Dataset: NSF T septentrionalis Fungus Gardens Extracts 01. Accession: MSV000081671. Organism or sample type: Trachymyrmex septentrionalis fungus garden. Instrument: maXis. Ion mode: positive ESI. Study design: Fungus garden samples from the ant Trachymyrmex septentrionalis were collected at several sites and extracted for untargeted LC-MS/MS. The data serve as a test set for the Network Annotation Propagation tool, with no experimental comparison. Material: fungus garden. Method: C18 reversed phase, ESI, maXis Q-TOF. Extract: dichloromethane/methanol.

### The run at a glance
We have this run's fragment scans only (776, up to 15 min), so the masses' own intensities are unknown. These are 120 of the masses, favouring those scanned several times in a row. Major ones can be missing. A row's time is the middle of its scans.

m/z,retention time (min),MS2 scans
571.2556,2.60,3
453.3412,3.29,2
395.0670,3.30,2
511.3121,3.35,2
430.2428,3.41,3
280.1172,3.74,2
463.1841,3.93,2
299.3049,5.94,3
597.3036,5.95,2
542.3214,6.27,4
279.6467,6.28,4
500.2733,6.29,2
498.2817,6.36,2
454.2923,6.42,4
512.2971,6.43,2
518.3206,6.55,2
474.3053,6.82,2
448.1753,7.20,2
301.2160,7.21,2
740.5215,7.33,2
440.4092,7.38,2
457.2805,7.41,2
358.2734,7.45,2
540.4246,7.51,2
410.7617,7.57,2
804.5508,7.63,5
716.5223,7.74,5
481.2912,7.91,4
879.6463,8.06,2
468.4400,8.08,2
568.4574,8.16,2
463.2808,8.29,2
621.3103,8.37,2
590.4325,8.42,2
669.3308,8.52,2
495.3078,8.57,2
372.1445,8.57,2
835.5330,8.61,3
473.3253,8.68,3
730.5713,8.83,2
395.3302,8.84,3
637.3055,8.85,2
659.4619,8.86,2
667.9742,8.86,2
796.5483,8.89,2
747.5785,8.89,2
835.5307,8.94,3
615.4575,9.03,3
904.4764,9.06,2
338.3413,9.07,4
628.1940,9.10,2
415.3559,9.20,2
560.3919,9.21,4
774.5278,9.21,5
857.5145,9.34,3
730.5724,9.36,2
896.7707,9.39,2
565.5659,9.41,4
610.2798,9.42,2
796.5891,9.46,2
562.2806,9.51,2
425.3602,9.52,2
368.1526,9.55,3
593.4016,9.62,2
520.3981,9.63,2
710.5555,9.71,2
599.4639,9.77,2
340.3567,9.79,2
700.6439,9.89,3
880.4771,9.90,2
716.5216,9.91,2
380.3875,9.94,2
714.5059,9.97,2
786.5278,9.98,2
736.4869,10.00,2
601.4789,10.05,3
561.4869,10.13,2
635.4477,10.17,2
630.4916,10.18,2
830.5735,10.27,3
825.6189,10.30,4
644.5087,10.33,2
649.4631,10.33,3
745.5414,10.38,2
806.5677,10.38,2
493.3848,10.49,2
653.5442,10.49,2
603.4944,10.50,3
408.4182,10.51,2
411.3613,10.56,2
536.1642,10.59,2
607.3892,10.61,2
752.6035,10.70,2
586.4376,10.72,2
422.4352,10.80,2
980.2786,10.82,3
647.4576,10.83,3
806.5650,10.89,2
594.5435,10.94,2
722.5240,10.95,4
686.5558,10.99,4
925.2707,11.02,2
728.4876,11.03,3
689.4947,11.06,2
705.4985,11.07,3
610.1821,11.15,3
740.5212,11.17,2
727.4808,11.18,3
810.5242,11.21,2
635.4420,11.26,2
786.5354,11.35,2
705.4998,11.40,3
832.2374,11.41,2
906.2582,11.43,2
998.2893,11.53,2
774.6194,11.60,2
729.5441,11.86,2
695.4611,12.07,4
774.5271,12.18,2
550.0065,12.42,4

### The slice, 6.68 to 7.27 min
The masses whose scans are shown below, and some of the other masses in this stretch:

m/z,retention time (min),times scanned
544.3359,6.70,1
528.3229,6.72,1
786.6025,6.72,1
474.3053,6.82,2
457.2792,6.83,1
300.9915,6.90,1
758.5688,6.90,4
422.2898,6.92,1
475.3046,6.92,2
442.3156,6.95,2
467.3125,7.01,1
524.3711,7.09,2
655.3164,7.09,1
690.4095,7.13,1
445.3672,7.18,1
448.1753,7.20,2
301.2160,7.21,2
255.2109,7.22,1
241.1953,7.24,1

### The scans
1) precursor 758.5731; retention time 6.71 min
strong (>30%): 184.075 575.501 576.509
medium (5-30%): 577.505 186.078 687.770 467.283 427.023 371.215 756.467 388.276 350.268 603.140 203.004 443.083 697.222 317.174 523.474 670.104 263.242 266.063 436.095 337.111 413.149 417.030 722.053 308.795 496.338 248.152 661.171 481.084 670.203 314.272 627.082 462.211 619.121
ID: Likely the lipid PC 34:2 (C42H80NO8P, [M+H]+). A better scan would help confirm this. (p = 0.86).
Annotated peaks: 184.075 C12H10NO+ | 317.174 C19H25O4+ | 350.268 C21H36NO3+ | 496.338 C24H51NO7P+ | 523.474 C33H63O4+ | 575.501 C37H67O4+ | 576.509 C33H71NO4P+

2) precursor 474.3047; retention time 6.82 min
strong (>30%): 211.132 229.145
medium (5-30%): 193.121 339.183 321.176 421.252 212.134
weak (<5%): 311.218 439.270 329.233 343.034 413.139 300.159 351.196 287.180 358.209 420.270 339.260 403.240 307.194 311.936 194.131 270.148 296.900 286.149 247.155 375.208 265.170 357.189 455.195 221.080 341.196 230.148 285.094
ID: Ion formula C24H44NO8+; adduct and structure open. (p = 0.98).
Annotated peaks: 193.121 C12H17O2+ | 211.132 C12H19O3+ | 229.145 C15H19NO+• | 439.270 C24H39O7+ loss of H2O + NH3

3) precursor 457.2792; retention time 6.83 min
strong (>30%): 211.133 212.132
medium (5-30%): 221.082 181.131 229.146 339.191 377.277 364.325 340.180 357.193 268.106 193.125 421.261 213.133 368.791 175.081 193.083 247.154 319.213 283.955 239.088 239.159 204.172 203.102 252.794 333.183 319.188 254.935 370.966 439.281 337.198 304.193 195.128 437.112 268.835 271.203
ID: Ion formula C24H41O8+; adduct and structure open. A better scan would help confirm this. Some main peaks are unassigned, so the spectrum may be mixed.

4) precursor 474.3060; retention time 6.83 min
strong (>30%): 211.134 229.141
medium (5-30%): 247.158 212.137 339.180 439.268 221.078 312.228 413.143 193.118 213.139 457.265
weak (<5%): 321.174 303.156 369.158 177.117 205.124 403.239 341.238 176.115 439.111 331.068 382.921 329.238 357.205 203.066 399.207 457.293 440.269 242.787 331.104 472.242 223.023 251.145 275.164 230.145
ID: Ion formula C24H44NO8+; adduct and structure open. A better scan would help confirm this. (p = 0.91).
Annotated peaks: 211.134 C12H19O3+ | 439.268 C24H39O7+ loss of H2O + NH3

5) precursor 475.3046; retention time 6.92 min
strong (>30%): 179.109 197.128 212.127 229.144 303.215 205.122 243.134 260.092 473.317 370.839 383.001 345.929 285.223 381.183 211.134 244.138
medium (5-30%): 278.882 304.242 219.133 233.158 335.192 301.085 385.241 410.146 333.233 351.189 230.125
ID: Best ion formula, uncertain: C28H43O6+. This ion alone may not settle the call. Some main peaks are unassigned, so the spectrum may be mixed.

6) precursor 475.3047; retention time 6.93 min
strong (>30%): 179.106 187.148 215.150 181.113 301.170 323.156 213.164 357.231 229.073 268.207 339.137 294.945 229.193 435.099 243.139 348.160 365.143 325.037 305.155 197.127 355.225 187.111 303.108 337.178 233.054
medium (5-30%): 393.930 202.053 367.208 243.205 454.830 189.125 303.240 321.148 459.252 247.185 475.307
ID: Best ion formula, uncertain: C28H43O6+. This ion alone may not settle the call. Some main peaks are unassigned, so the spectrum may be mixed.

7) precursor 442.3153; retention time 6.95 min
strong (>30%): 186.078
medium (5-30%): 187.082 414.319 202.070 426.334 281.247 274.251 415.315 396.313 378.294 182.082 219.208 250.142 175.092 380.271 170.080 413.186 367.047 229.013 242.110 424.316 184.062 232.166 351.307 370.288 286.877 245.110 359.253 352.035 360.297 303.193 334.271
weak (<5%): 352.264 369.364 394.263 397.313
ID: Ion formula C24H44NO6+; adduct and structure open. A better scan would help confirm this. Some main peaks are unassigned, so the spectrum may be mixed.

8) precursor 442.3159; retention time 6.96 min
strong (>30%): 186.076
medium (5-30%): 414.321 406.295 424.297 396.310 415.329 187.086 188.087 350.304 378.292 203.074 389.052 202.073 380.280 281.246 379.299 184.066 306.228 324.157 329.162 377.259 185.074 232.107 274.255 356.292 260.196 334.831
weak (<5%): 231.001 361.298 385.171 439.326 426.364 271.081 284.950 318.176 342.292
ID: Ion formula C24H44NO6+; adduct and structure open. (p = 0.97).
Annotated peaks: 186.076 C8H12NO4+ | 306.228 C15H32NO5+ | 350.304 C22H40NO2+ loss of C2H4O4 | 380.280 C22H38NO4+ loss of C2H6O2 | 396.310 C23H42NO4+ loss of CH2O2 | 406.295 C24H40NO4+ loss of 2 H2O | 414.321 C23H44NO5+ loss of CO

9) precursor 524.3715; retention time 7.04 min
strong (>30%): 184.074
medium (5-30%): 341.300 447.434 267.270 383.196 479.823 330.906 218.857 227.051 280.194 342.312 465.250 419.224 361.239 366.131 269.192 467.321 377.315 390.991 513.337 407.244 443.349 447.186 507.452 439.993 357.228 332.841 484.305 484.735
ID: Ion formula C26H55NO7P+; adduct and structure open.

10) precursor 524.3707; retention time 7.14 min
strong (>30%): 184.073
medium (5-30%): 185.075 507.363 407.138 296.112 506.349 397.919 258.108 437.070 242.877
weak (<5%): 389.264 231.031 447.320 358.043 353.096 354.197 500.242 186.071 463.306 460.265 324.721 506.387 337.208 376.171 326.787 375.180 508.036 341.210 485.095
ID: Ion formula C26H55NO7P+; adduct and structure open. (p = 1.00). Likely class: Glycerophospholipids.
Annotated peaks: 184.073 C5H15NO4P+

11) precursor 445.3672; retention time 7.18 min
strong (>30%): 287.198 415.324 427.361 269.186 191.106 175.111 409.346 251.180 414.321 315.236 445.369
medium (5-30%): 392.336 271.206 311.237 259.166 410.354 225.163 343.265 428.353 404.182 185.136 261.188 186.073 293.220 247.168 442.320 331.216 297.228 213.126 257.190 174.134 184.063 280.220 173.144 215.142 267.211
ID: Best ion formula, uncertain: C29H49O3+. Some main peaks are unassigned, so the spectrum may be mixed.

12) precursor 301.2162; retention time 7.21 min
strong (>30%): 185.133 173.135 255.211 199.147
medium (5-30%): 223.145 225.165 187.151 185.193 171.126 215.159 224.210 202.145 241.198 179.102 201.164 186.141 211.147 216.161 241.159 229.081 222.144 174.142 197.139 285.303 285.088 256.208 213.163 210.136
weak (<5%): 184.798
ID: Likely formula C20H28O2 ([M+H]+, ion C20H29O2+). A better scan would help confirm this. (p = 0.79).
Ranked candidates for C20H28O2 [M+H]+: dehydroabietic acid, CC(C)c1ccc2c(c1)CCC1C(C)(C(=O)O)CCCC21C, p=0.23 | CC(C)c1ccc2c(c1)CCC1C(C)(OC=O)CCCC21C, p=0.08 | C=C1CC2C1CC=C1C2CCC2C(C)(C(=O)O)CCCC12C, p=0.04 | none of these, p=0.65
Annotated peaks: 185.133 C14H17+ | 199.147 C15H19+ | 201.164 C15H21+ | 211.147 C16H19+ loss of C4H10O2 | 213.163 C16H21+ loss of C4H8O2 | 241.159 C17H21O+ loss of C3H8O | 255.211 C19H27+ loss of CH2O2

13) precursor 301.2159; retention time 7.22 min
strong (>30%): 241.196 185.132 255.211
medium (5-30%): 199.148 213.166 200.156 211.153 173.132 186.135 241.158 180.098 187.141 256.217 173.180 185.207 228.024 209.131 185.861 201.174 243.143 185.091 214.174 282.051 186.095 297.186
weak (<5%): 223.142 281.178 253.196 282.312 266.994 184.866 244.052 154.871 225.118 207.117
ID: Likely formula C20H28O2 ([M+H]+, ion C20H29O2+). (p = 0.90).
Ranked candidates for C20H28O2 [M+H]+: dehydroabietic acid, CC(C)c1ccc2c(c1)CCC1C(C)(C(=O)O)CCCC21C, p=0.11 | CC(C)c1ccc2c(c1)CC(O)C1C(C)(C=O)CCCC21C, p=0.04 | CC(C)c1ccc2c(c1)CCC1C2(C)CCC(O)C1(C)C=O, p=0.04 | none of these, p=0.81
Annotated peaks: 173.132 C13H17+ | 185.132 C14H17+ | 199.148 C15H19+ | 200.156 C15H20+• | 241.158 C17H21O+ loss of C3H8O | 241.196 C18H25+ loss of C2H4O2 | 255.211 C19H27+ loss of CH2O2

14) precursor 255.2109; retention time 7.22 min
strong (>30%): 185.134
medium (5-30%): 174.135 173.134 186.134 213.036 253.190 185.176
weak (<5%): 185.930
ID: Best ion formula, uncertain: C19H27+. Possibly formed in the source.

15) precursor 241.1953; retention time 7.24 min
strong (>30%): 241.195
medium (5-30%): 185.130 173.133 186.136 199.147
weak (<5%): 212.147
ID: Ion formula C18H25+; adduct and structure open. A better scan would help confirm this.

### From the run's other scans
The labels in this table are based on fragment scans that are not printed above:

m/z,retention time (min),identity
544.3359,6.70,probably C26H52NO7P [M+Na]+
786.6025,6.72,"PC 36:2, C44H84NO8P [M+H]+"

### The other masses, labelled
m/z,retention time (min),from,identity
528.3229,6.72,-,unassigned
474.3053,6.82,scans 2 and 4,C24H44NO8+
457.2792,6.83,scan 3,probably C24H41O8+ (the spectrum may be mixed)
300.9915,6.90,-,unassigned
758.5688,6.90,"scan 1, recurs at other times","likely PC 34:2, C42H80NO8P [M+H]+ (perhaps background, or a peak's tail)"
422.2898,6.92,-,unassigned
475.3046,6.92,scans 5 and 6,tentatively C28H43O6+ (the spectrum may be mixed)
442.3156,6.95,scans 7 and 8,probably C24H44NO6+ (the spectrum may be mixed)
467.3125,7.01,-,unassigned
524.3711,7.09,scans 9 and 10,probably C26H55NO7P+
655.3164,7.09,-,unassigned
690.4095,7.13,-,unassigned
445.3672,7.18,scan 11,tentatively C29H49O3+ (the spectrum may be mixed)
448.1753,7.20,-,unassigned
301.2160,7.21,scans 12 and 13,probably C20H28O2 [M+H]+
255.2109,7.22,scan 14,tentatively C19H27+
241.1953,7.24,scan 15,probably C18H25+